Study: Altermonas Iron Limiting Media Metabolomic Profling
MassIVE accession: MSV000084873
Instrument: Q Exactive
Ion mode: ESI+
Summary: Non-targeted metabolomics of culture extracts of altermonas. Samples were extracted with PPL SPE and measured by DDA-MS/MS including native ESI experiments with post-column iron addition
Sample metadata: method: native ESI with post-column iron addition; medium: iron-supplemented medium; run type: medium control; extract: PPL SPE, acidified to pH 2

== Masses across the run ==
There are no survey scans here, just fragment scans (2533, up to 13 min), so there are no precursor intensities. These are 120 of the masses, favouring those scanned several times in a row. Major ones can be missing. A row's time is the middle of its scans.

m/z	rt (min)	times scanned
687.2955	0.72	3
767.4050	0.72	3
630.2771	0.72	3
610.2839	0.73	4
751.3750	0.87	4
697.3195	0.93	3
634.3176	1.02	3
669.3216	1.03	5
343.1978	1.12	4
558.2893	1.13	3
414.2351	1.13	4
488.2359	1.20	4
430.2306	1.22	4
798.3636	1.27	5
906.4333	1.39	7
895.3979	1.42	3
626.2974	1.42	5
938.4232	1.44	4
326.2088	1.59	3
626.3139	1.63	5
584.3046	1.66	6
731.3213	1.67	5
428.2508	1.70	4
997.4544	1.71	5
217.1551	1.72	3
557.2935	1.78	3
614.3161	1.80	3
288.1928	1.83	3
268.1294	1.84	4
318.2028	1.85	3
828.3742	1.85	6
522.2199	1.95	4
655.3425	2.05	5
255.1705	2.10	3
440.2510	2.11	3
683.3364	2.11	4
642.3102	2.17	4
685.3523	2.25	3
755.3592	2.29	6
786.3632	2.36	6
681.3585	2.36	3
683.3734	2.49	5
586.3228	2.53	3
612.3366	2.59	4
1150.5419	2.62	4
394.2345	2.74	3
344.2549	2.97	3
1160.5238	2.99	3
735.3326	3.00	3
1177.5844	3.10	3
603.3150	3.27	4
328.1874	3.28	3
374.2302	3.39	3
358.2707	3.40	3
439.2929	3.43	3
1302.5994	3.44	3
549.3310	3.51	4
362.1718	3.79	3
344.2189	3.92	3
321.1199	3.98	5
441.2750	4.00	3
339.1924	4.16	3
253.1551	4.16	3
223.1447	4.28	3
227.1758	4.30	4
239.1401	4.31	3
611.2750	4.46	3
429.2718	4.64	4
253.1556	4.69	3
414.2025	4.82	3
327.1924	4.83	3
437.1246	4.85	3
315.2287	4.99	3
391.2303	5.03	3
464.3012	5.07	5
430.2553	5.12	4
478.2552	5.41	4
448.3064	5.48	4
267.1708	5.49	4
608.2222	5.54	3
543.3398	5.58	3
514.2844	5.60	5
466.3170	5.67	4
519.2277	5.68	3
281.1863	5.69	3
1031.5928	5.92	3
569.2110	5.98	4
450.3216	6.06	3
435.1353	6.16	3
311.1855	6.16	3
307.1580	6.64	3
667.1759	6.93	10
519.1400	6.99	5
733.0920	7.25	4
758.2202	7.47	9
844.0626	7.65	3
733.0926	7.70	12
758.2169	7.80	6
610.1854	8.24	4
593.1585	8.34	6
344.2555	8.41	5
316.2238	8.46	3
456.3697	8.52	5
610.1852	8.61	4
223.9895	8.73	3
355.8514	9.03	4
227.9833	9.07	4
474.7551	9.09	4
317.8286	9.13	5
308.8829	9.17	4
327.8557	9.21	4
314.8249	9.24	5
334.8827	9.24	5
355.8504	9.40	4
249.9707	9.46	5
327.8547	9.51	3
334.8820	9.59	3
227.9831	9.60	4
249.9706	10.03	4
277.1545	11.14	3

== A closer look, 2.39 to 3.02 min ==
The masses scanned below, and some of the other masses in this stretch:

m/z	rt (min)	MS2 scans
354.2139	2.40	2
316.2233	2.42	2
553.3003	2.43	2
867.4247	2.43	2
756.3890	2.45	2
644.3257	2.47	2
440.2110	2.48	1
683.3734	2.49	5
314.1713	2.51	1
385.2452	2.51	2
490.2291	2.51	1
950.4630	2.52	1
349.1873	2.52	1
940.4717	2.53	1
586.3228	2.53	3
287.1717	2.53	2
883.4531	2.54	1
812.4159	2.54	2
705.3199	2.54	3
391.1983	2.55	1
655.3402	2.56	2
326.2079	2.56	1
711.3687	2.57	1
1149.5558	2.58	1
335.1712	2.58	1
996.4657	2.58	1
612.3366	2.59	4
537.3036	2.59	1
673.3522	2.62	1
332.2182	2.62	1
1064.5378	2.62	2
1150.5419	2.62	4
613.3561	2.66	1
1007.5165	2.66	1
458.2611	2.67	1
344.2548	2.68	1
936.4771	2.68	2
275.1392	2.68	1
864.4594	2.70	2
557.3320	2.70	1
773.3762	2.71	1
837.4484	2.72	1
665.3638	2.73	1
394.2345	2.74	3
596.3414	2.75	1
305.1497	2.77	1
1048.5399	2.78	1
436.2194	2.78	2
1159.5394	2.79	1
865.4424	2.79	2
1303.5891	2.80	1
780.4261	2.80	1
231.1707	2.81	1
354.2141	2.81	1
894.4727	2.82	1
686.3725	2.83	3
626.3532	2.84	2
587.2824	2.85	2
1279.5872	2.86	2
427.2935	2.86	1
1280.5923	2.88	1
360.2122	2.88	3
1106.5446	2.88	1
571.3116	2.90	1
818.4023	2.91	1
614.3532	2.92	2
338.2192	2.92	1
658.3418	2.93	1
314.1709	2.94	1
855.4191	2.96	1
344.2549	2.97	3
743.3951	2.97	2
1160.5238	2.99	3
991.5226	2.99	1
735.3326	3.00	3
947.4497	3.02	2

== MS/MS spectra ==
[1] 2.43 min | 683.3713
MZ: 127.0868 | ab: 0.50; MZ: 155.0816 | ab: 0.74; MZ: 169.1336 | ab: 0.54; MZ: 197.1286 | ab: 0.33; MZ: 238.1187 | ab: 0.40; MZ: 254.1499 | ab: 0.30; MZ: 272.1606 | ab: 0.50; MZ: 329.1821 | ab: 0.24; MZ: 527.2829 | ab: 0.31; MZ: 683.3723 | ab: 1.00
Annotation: Ion C30H51N8O10+, likely [M+H]+ of C30H50N8O10; structure open.
Peak formulas, by exact mass:
  m/z 683.3723 C30H51N8O10+ (precursor)
  m/z 527.2829 C23H39N6O8+
  m/z 272.1606 C12H22N3O4+
  m/z 254.1499 C12H20N3O3+
  m/z 238.1187 C11H16N3O3+
  m/z 197.1286 C10H17N2O2+
  m/z 169.1336 C9H17N2O+
  m/z 155.0816 C7H11N2O2+
  m/z 127.0868 C6H11N2O+
Possible structures for C30H50N8O10 [M+H]+ (probability):
  CC(C)C(N)C(=O)NCC(=O)N1CCCC1C(=O)NC(C(=O)NCC(=O)N1CCCC1C(=O)NC(C(=O)NCC(=O)O)C(C)C)C(C)O (in silico), p=18%
  something else, p=82%

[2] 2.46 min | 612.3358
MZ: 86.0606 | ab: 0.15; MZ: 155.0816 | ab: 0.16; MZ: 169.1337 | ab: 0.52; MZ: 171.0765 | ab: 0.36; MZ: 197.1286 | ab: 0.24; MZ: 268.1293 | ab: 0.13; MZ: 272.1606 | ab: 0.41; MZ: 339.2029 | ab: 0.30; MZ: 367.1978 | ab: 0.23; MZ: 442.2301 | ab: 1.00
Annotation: Tentative composition C27H46N7O9+.
Peak formulas, by exact mass:
  m/z 442.2301 C19H32N5O7+
  m/z 272.1606 C12H22N3O4+
  m/z 268.1293 C12H18N3O4+
  m/z 197.1286 C10H17N2O2+
  m/z 171.0765 C7H11N2O3+
  m/z 169.1337 C9H17N2O+
  m/z 155.0816 C7H11N2O2+
  m/z 86.0606 C4H8NO+

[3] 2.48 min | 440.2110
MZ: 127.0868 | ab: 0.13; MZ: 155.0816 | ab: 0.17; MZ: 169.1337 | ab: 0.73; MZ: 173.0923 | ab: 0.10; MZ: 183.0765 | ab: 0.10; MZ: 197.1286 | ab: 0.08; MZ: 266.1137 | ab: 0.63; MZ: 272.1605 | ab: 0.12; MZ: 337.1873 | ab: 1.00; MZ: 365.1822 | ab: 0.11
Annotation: Fragments with one fitting formula: 173.0923 C7H13N2O3+, 169.1337 C9H17N2O+, 155.0816 C7H11N2O2+, 127.0868 C6H11N2O+.

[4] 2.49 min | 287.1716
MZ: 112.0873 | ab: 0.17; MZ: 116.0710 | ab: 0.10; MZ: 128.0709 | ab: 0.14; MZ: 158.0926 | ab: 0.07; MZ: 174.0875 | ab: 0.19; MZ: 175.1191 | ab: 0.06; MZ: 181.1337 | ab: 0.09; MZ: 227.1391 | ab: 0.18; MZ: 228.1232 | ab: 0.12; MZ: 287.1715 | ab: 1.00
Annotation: Ion C12H23N4O4+, likely [M+H]+ of C12H22N4O4; structure open. Class: Carboxylic acids and derivatives. A better scan would help confirm this.
Peak formulas, by exact mass:
  m/z 287.1715 C12H23N4O4+ (precursor)
  m/z 228.1232 C11H18NO4+ (CH5N3 lost)
  m/z 227.1391 C11H19N2O3+ (CH4N2O lost)
  m/z 181.1337 C10H17N2O+
  m/z 175.1191 C6H15N4O2+
  m/z 174.0875 C6H12N3O3+
  m/z 158.0926 C6H12N3O2+
  m/z 128.0709 C6H10NO2+
  m/z 116.0710 C5H10NO2+
  m/z 112.0873 C5H10N3+

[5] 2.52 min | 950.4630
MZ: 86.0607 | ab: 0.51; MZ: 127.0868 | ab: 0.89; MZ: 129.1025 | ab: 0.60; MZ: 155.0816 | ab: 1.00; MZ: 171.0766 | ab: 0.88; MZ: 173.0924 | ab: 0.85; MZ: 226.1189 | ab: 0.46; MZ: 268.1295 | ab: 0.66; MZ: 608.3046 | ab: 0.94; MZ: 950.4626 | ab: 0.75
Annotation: Tentative composition C41H64N11O15+. This ion alone may not settle the call.
Peak formulas, by exact mass:
  m/z 950.4626 C41H64N11O15+ (precursor)
  m/z 268.1295 C12H18N3O4+
  m/z 226.1189 C10H16N3O3+
  m/z 173.0924 C7H13N2O3+
  m/z 171.0766 C7H11N2O3+
  m/z 155.0816 C7H11N2O2+
  m/z 129.1025 C6H13N2O+
  m/z 127.0868 C6H11N2O+
  m/z 86.0607 C4H8NO+

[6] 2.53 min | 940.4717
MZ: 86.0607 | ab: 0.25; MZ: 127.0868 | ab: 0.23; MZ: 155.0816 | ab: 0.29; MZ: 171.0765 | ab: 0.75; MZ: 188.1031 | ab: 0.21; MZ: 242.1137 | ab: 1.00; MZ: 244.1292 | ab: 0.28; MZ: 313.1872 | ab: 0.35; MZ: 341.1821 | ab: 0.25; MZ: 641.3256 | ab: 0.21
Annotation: Tentative composition C40H66N11O15+.
Peak formulas, by exact mass:
  m/z 244.1292 C10H18N3O4+
  m/z 242.1137 C10H16N3O4+
  m/z 188.1031 C7H14N3O3+
  m/z 171.0765 C7H11N2O3+
  m/z 155.0816 C7H11N2O2+
  m/z 127.0868 C6H11N2O+
  m/z 86.0607 C4H8NO+

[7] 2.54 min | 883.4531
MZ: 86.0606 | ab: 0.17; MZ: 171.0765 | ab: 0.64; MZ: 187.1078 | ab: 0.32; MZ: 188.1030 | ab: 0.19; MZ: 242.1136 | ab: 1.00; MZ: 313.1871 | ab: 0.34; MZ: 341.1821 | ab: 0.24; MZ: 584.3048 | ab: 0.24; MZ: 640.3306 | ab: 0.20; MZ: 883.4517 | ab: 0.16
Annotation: Tentative composition C38H63N10O14+.
Peak formulas, by exact mass:
  m/z 883.4517 C38H63N10O14+ (precursor)
  m/z 242.1136 C10H16N3O4+
  m/z 188.1030 C7H14N3O3+
  m/z 187.1078 C8H15N2O3+
  m/z 171.0765 C7H11N2O3+
  m/z 86.0606 C4H8NO+

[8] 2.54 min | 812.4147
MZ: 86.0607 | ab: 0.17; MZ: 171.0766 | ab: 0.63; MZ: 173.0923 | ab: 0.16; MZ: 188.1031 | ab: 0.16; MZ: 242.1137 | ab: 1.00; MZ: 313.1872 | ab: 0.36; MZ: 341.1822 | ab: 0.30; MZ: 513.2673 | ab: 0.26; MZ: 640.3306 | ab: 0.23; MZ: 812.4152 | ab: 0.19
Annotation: Tentative composition C35H58N9O13+.
Peak formulas, by exact mass:
  m/z 812.4152 C35H58N9O13+ (precursor)
  m/z 640.3306 C28H46N7O10+
  m/z 242.1137 C10H16N3O4+
  m/z 188.1031 C7H14N3O3+
  m/z 173.0923 C7H13N2O3+
  m/z 171.0766 C7H11N2O3+
  m/z 86.0607 C4H8NO+

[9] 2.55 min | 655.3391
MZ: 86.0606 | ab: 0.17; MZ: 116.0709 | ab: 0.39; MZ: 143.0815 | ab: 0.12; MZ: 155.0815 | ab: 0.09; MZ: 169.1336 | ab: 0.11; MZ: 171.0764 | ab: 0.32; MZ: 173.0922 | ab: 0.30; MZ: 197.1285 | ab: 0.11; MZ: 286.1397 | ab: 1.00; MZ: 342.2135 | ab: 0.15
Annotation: Ion C28H47N8O10+, likely [M+H]+ of C28H46N8O10; structure open.
Peak formulas, by exact mass:
  m/z 286.1397 C12H20N3O5+
  m/z 197.1285 C10H17N2O2+
  m/z 173.0922 C7H13N2O3+
  m/z 171.0764 C7H11N2O3+
  m/z 169.1336 C9H17N2O+
  m/z 155.0815 C7H11N2O2+
  m/z 143.0815 C6H11N2O2+
  m/z 116.0709 C5H10NO2+
  m/z 86.0606 C4H8NO+

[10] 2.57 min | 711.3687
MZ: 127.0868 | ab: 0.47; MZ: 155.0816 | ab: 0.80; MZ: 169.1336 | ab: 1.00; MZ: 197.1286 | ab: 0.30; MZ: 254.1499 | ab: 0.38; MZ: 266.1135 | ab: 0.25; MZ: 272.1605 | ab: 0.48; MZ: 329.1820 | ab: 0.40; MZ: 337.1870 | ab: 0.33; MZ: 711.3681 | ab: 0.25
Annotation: Ion C31H51N8O11+, likely [M+H]+ of C31H50N8O11; structure open.
Peak formulas, by exact mass:
  m/z 711.3681 C31H51N8O11+ (precursor)
  m/z 272.1605 C12H22N3O4+
  m/z 266.1135 C12H16N3O4+
  m/z 254.1499 C12H20N3O3+
  m/z 197.1286 C10H17N2O2+
  m/z 169.1336 C9H17N2O+
  m/z 155.0816 C7H11N2O2+
  m/z 127.0868 C6H11N2O+

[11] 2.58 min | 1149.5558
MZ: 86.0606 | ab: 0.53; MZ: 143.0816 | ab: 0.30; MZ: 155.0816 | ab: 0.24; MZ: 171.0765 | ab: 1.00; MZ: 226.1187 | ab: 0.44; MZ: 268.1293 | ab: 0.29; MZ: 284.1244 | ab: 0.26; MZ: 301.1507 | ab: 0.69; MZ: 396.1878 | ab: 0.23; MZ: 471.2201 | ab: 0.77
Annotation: Fragments with one fitting formula: 171.0765 C7H11N2O3+, 155.0816 C7H11N2O2+, 143.0816 C6H11N2O2+, 86.0606 C4H8NO+.

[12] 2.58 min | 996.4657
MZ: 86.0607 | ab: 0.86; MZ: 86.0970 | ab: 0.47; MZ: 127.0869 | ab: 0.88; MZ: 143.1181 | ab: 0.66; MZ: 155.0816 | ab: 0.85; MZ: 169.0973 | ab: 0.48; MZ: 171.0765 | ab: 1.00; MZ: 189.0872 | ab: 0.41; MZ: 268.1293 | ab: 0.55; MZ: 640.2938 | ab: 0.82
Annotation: Fragments with one fitting formula: 171.0765 C7H11N2O3+, 169.0973 C8H13N2O2+, 155.0816 C7H11N2O2+, 143.1181 C7H15N2O+, 127.0869 C6H11N2O+, 86.0970 C5H12N+, 86.0607 C4H8NO+. Commonly read as 86.0970 (leucine or isoleucine immonium), though other structures fit.

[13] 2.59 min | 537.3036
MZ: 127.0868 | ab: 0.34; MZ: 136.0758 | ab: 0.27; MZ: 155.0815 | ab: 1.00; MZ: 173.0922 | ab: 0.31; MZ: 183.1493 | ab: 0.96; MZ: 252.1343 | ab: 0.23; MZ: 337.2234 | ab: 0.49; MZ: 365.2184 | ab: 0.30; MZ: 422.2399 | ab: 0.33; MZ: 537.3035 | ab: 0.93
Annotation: Tentatively CCC(C)C(NC(=O)C1CCCN1C(=O)CNC(=O)C1CCCN1)C(=O)NCC(=O)N1CCCC1C(=O)O or a related isomer (C25H40N6O7, [M+H]+). Class: Polypeptides.
Peak formulas, by exact mass:
  m/z 537.3035 C25H41N6O7+ (precursor)
  m/z 422.2399 C20H32N5O5+
  m/z 365.2184 C18H29N4O4+
  m/z 252.1343 C12H18N3O3+
  m/z 183.1493 C10H19N2O+
  m/z 173.0922 C7H13N2O3+
  m/z 155.0815 C7H11N2O2+
  m/z 136.0758 C8H10NO+
  m/z 127.0868 C6H11N2O+
Possible structures for C25H40N6O7 [M+H]+ (probability):
  CCC(C)C(NC(=O)C1CCCN1C(=O)CNC(=O)C1CCCN1)C(=O)NCC(=O)N1CCCC1C(=O)O, p=29%
  CC(C)CC(NC(=O)C1CCCN1C(=O)CNC(=O)C1CCCN1)C(=O)NCC(=O)N1CCCC1C(=O)O (in silico), p=7%
  something else, p=64%

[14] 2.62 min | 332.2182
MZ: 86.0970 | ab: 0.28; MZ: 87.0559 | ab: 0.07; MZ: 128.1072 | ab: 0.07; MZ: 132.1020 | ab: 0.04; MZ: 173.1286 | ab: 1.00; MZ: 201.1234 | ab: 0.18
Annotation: Ion C15H30N3O5+, likely [M+H]+ of C15H29N3O5; structure open. Class: Carboxylic acids and derivatives.
Peak formulas, by exact mass:
  m/z 201.1234 C9H17N2O3+
  m/z 173.1286 C8H17N2O2+
  m/z 128.1072 C7H14NO+
  m/z 87.0559 C3H7N2O+
  m/z 86.0970 C5H12N+
Possible structures for C15H29N3O5 [M+H]+ (probability):
  Ser-Ile-Ile, CCC(C)C(NC(=O)C(NC(=O)C(N)CO)C(C)CC)C(=O)O, p=16%
  Ser-Ile-Leu, CCC(C)C(NC(=O)C(N)CO)C(=O)NC(CC(C)C)C(=O)O, p=10%
  Ser-Leu-Leu, CC(C)CC(NC(=O)C(CC(C)C)NC(=O)C(N)CO)C(=O)O, p=4%
  Ser-Leu-Ile, CCC(C)C(NC(=O)C(CC(C)C)NC(=O)C(N)CO)C(=O)O, p=4%
  something else, p=66%

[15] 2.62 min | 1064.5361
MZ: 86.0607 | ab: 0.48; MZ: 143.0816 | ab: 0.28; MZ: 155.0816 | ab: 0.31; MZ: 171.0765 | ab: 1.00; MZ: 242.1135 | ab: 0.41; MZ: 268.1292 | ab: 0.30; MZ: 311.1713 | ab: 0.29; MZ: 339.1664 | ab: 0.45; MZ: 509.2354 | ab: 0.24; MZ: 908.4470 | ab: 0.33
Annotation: Fragments with one fitting formula: 171.0765 C7H11N2O3+, 155.0816 C7H11N2O2+, 143.0816 C6H11N2O2+, 86.0607 C4H8NO+.

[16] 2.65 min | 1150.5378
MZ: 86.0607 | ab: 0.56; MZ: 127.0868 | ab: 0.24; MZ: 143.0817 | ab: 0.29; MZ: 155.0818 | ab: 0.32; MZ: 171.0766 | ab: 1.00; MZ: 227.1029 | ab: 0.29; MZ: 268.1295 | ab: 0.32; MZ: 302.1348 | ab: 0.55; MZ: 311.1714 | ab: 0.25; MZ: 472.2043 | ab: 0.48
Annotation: Fragments with one fitting formula: 171.0766 C7H11N2O3+, 155.0818 C7H11N2O2+, 143.0817 C6H11N2O2+, 127.0868 C6H11N2O+, 86.0607 C4H8NO+.

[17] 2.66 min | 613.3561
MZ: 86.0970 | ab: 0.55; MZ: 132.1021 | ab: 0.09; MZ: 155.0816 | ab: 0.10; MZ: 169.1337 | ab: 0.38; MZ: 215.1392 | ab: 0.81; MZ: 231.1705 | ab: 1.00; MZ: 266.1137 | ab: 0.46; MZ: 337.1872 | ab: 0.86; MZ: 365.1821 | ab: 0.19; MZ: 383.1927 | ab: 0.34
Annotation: Tentative composition C28H49N6O9+. A better scan would help confirm this.
Peak formulas, by exact mass:
  m/z 383.1927 C17H27N4O6+
  m/z 266.1137 C12H16N3O4+
  m/z 231.1705 C11H23N2O3+
  m/z 215.1392 C10H19N2O3+
  m/z 169.1337 C9H17N2O+
  m/z 155.0816 C7H11N2O2+
  m/z 132.1021 C6H14NO2+
  m/z 86.0970 C5H12N+

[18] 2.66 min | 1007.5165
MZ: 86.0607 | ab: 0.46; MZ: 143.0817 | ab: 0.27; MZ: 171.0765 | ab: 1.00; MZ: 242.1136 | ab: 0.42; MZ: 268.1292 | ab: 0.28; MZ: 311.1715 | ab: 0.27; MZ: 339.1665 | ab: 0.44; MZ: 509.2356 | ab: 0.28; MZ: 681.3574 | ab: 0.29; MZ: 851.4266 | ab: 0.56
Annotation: Fragments with one fitting formula: 171.0765 C7H11N2O3+, 143.0817 C6H11N2O2+, 86.0607 C4H8NO+.

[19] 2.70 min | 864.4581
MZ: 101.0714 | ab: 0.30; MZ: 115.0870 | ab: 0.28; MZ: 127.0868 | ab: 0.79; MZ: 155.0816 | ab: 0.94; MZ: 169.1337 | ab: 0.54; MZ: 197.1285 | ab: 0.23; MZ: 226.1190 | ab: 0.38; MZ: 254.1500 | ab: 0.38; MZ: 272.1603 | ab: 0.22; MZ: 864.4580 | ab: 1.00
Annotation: Fragments with one fitting formula: 169.1337 C9H17N2O+, 155.0816 C7H11N2O2+, 127.0868 C6H11N2O+, 115.0870 C5H11N2O+, 101.0714 C4H9N2O+.

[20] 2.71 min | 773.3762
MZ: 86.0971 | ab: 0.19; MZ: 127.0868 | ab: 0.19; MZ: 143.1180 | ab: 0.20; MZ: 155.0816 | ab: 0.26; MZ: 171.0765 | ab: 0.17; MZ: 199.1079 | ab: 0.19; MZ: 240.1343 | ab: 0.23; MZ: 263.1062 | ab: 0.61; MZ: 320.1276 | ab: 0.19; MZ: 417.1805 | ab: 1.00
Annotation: Tentative composition C42H53N4O10+.
Peak formulas, by exact mass:
  m/z 417.1805 C25H25N2O4+
  m/z 263.1062 C18H15O2+
  m/z 240.1343 C11H18N3O3+
  m/z 199.1079 C9H15N2O3+
  m/z 171.0765 C7H11N2O3+
  m/z 155.0816 C7H11N2O2+
  m/z 143.1180 C7H15N2O+
  m/z 127.0868 C6H11N2O+
  m/z 86.0971 C5H12N+

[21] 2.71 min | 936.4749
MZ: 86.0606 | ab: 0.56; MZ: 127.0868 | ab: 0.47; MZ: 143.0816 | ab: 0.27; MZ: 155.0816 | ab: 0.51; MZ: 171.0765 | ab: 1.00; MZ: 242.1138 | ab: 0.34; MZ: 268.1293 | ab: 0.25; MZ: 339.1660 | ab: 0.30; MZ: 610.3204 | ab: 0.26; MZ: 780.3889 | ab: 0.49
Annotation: Fragments with one fitting formula: 171.0765 C7H11N2O3+, 155.0816 C7H11N2O2+, 143.0816 C6H11N2O2+, 127.0868 C6H11N2O+, 86.0606 C4H8NO+.

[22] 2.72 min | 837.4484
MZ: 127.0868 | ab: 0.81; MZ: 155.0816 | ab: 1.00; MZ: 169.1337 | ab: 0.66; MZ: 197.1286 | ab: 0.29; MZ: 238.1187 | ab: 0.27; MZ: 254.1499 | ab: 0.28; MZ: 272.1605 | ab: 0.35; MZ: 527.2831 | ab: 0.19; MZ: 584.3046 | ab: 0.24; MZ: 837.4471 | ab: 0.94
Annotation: Fragments with one fitting formula: 169.1337 C9H17N2O+, 155.0816 C7H11N2O2+, 127.0868 C6H11N2O+.

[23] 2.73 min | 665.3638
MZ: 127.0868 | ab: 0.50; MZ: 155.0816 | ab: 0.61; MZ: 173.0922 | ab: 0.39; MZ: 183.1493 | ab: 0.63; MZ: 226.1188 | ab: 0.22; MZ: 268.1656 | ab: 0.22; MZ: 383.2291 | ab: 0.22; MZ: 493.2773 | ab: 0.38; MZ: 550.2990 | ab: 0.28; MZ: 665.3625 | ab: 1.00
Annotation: Ion C30H49N8O9+, likely [M+H]+ of C30H48N8O9; structure open.
Peak formulas, by exact mass:
  m/z 665.3625 C30H49N8O9+ (precursor)
  m/z 550.2990 C25H40N7O7+
  m/z 493.2773 C23H37N6O6+
  m/z 268.1656 C13H22N3O3+
  m/z 226.1188 C10H16N3O3+
  m/z 183.1493 C10H19N2O+
  m/z 173.0922 C7H13N2O3+
  m/z 155.0816 C7H11N2O2+
  m/z 127.0868 C6H11N2O+

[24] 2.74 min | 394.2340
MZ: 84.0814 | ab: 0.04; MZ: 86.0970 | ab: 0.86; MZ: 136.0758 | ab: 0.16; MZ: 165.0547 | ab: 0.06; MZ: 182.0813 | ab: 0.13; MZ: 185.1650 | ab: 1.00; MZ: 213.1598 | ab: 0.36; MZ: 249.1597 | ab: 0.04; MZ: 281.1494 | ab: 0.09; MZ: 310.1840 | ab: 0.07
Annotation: Ion C20H32N3O5+, likely [M+H]+ of C20H31N3O5; structure open. A better scan would help confirm this.
Peak formulas, by exact mass:
  m/z 281.1494 C14H21N2O4+
  m/z 213.1598 C11H21N2O2+
  m/z 185.1650 C10H21N2O+
  m/z 182.0813 C9H12NO3+
  m/z 165.0547 C9H9O3+
  m/z 136.0758 C8H10NO+
  m/z 86.0970 C5H12N+
  m/z 84.0814 C5H10N+
Possible structures for C20H31N3O5 [M+H]+ (probability):
  Tyr-Val-Leu, CC(C)CC(NC(=O)C(NC(=O)C(N)Cc1ccc(O)cc1)C(C)C)C(=O)O, p=9%
  Tyr-Val-Ile, CCC(C)C(NC(=O)C(NC(=O)C(N)Cc1ccc(O)cc1)C(C)C)C(=O)O, p=6%
  something else, p=85%

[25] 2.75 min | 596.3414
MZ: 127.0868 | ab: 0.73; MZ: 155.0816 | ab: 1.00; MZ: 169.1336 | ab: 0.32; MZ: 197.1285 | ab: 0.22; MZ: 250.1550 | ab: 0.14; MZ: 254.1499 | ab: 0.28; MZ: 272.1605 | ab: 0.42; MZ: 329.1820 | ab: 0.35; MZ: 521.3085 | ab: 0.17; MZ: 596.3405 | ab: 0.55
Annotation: Ion C27H46N7O8+, likely [M+H]+ of C27H45N7O8; structure open.
Peak formulas, by exact mass:
  m/z 596.3405 C27H46N7O8+ (precursor)
  m/z 521.3085 C25H41N6O6+ (C2H5NO2 lost)
  m/z 329.1820 C14H25N4O5+
  m/z 272.1605 C12H22N3O4+
  m/z 254.1499 C12H20N3O3+
  m/z 250.1550 C13H20N3O2+
  m/z 197.1285 C10H17N2O2+
  m/z 169.1336 C9H17N2O+
  m/z 155.0816 C7H11N2O2+
  m/z 127.0868 C6H11N2O+

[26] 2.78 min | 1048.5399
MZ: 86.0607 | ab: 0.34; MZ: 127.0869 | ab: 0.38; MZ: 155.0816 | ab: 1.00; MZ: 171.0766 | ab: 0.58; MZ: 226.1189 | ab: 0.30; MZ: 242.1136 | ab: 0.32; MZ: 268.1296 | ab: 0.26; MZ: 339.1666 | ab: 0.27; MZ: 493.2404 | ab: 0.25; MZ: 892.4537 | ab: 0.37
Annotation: Fragments with one fitting formula: 171.0766 C7H11N2O3+, 155.0816 C7H11N2O2+, 127.0869 C6H11N2O+, 86.0607 C4H8NO+.

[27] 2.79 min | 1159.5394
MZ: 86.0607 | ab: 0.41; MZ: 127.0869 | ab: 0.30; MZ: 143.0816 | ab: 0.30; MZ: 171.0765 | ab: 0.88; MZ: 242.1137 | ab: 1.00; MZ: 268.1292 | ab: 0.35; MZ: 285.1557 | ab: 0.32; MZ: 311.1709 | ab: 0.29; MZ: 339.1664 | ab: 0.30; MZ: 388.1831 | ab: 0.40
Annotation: Tentative composition C50H75N14O18+.
Peak formulas, by exact mass:
  m/z 268.1292 C12H18N3O4+
  m/z 242.1137 C10H16N3O4+
  m/z 171.0765 C7H11N2O3+
  m/z 143.0816 C6H11N2O2+
  m/z 127.0869 C6H11N2O+
  m/z 86.0607 C4H8NO+

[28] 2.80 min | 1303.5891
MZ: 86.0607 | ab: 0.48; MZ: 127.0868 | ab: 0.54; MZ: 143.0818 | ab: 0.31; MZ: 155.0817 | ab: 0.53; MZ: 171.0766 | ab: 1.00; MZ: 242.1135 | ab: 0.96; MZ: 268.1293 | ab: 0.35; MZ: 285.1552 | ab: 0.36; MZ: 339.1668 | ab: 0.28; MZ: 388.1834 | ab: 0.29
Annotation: Fragments with one fitting formula: 171.0766 C7H11N2O3+, 155.0817 C7H11N2O2+, 143.0818 C6H11N2O2+, 127.0868 C6H11N2O+, 86.0607 C4H8NO+.

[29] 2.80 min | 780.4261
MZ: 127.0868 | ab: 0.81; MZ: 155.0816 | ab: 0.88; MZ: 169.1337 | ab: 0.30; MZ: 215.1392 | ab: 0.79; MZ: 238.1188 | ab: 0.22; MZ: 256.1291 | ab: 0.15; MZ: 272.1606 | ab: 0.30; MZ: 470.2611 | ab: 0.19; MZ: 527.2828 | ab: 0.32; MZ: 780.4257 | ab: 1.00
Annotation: Ion C35H58N9O11+, likely [M+H]+ of C35H57N9O11; structure open.
Peak formulas, by exact mass:
  m/z 780.4257 C35H58N9O11+ (precursor)
  m/z 527.2828 C23H39N6O8+
  m/z 272.1606 C12H22N3O4+
  m/z 256.1291 C11H18N3O4+
  m/z 238.1188 C11H16N3O3+
  m/z 215.1392 C10H19N2O3+
  m/z 169.1337 C9H17N2O+
  m/z 155.0816 C7H11N2O2+
  m/z 127.0868 C6H11N2O+
Possible structures for C35H57N9O11 [M+H]+ (probability):
  CC(C)C(NC(=O)C1CCCN1C(=O)CNC(=O)C(NC(=O)C1CCCN1C(=O)CNC(=O)C(NC(=O)C1CCCN1C(=O)CN)C(C)C)C(C)O)C(=O)O (in silico), p=21%
  something else, p=79%

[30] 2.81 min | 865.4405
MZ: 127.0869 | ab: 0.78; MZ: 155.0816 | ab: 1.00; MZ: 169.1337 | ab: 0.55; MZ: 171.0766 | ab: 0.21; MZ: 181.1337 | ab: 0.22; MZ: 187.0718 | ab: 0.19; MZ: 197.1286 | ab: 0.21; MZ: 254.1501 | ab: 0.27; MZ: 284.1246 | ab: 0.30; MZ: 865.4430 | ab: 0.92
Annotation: Tentative composition C38H61N10O13+.
Peak formulas, by exact mass:
  m/z 865.4430 C38H61N10O13+ (precursor)
  m/z 284.1246 C12H18N3O5+
  m/z 254.1501 C12H20N3O3+
  m/z 197.1286 C10H17N2O2+
  m/z 187.0718 C7H11N2O4+
  m/z 181.1337 C10H17N2O+
  m/z 171.0766 C7H11N2O3+
  m/z 169.1337 C9H17N2O+
  m/z 155.0816 C7H11N2O2+
  m/z 127.0869 C6H11N2O+

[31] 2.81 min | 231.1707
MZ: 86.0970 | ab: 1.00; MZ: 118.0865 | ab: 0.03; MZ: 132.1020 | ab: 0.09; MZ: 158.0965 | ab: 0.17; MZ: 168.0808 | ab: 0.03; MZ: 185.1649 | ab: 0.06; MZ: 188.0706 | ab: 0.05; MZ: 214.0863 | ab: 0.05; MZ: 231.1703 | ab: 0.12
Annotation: Tentatively H-Ile-Val-OH, CCC(C)C(N)C(=O)NC(C(=O)O)C(C)C or a related isomer (C11H22N2O3, [M+H]+). Class: Carboxylic acids and derivatives.
Peak formulas, by exact mass:
  m/z 231.1703 C11H23N2O3+ (precursor)
  m/z 185.1649 C10H21N2O+ (CH2O2 lost)
  m/z 132.1020 C6H14NO2+ (C5H9NO lost)
  m/z 86.0970 C5H12N+
Possible structures for C11H22N2O3 [M+H]+ (probability):
  H-Ile-Val-OH, CCC(C)C(N)C(=O)NC(C(=O)O)C(C)C, p=25%
  Leucylvaline, CC(C)CC(N)C(=O)NC(C(=O)O)C(C)C, p=6%
  something else, p=69%

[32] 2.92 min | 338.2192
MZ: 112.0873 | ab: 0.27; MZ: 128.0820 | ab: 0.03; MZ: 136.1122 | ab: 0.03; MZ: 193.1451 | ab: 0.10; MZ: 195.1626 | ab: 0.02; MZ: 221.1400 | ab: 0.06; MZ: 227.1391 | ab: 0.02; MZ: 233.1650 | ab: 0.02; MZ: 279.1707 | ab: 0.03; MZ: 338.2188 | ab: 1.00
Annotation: Ion C16H28N5O3+, likely [M+H]+ of C16H27N5O3; structure open.
Peak formulas, by exact mass:
  m/z 338.2188 C16H28N5O3+ (precursor)
  m/z 279.1707 C15H23N2O3+ (CH5N3 lost)
  m/z 233.1650 C14H21N2O+
  m/z 227.1391 C11H19N2O3+
  m/z 193.1451 C10H17N4+
  m/z 136.1122 C9H14N+
  m/z 128.0820 C5H10N3O+
  m/z 112.0873 C5H10N3+
Possible structures for C16H27N5O3 [M+H]+ (probability):
  CC(C)C(NC(=O)C1CCCC(C2=CCN(C(=N)N)C2)N1)C(=O)O (in silico), p=10%
  something else, p=90%

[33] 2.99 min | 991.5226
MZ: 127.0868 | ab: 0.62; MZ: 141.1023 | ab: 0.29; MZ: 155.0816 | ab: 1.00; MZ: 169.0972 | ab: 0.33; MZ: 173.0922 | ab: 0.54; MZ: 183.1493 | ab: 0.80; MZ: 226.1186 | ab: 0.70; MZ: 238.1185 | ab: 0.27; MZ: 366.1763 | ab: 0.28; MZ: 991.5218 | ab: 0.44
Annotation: Fragments with one fitting formula: 173.0922 C7H13N2O3+, 155.0816 C7H11N2O2+, 141.1023 C7H13N2O+, 127.0868 C6H11N2O+.

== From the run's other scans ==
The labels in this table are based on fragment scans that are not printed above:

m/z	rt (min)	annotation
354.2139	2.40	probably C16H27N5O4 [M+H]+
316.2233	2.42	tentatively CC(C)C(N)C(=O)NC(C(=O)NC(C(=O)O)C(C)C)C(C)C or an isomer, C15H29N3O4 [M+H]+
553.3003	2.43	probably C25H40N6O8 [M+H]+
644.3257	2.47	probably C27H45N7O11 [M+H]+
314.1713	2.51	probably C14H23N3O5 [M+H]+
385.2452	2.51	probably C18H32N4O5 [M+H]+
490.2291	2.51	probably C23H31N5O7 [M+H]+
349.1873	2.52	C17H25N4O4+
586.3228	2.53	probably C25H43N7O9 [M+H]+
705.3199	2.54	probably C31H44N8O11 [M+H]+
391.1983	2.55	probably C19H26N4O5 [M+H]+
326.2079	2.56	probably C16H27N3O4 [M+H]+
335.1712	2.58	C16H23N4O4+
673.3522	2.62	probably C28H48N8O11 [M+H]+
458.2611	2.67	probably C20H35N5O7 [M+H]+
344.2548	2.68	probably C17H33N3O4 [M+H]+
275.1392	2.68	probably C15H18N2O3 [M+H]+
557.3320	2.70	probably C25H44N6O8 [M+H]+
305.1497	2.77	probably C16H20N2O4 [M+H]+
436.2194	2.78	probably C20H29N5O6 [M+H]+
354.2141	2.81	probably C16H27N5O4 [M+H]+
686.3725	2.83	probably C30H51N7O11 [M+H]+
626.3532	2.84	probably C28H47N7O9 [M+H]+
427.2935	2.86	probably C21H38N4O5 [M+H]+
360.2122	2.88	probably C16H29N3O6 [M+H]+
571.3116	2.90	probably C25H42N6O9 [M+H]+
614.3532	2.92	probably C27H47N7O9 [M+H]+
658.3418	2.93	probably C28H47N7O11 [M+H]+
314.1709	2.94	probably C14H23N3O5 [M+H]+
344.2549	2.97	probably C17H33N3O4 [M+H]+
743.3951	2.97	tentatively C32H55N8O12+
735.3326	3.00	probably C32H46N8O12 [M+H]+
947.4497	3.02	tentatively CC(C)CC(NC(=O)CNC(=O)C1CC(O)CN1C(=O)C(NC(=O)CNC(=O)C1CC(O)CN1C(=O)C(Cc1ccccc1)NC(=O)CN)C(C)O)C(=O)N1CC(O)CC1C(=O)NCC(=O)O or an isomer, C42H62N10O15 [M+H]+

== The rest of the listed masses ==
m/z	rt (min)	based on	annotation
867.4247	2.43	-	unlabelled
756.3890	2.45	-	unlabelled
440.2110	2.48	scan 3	unlabelled
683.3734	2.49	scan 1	probably C30H50N8O10 [M+H]+
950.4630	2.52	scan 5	tentatively C41H64N11O15+
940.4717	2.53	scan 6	tentatively C40H66N11O15+
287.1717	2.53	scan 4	probably C12H22N4O4 [M+H]+
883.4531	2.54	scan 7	tentatively C38H63N10O14+
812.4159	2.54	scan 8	tentatively C35H58N9O13+
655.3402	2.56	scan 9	probably C28H46N8O10 [M+H]+
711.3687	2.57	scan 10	probably C31H50N8O11 [M+H]+
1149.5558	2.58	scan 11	unlabelled
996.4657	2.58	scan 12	unlabelled
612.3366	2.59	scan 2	tentatively C27H46N7O9+
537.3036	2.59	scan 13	tentatively CCC(C)C(NC(=O)C1CCCN1C(=O)CNC(=O)C1CCCN1)C(=O)NCC(=O)N1CCCC1C(=O)O or an isomer, C25H40N6O7 [M+H]+
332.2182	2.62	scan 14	probably C15H29N3O5 [M+H]+
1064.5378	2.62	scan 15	unlabelled
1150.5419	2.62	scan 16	unlabelled
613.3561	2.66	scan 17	tentatively C28H49N6O9+
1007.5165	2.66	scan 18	unlabelled
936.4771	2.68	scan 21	unlabelled
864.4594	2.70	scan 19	unlabelled
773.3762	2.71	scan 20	tentatively C42H53N4O10+
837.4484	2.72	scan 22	unlabelled
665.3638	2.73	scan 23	probably C30H48N8O9 [M+H]+
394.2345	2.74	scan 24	probably C20H31N3O5 [M+H]+
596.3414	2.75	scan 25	probably C27H45N7O8 [M+H]+
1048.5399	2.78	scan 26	unlabelled
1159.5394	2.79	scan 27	tentatively C50H75N14O18+
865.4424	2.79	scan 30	tentatively C38H61N10O13+
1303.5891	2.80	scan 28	unlabelled
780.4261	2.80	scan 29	probably C35H57N9O11 [M+H]+
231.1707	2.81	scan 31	tentatively H-Ile-Val-OH or an isomer, C11H22N2O3 [M+H]+
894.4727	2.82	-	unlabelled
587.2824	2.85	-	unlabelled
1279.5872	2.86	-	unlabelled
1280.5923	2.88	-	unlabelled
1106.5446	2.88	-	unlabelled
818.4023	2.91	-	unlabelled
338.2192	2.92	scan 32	probably C16H27N5O3 [M+H]+
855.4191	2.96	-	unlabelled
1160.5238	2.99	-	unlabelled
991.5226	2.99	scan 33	unlabelled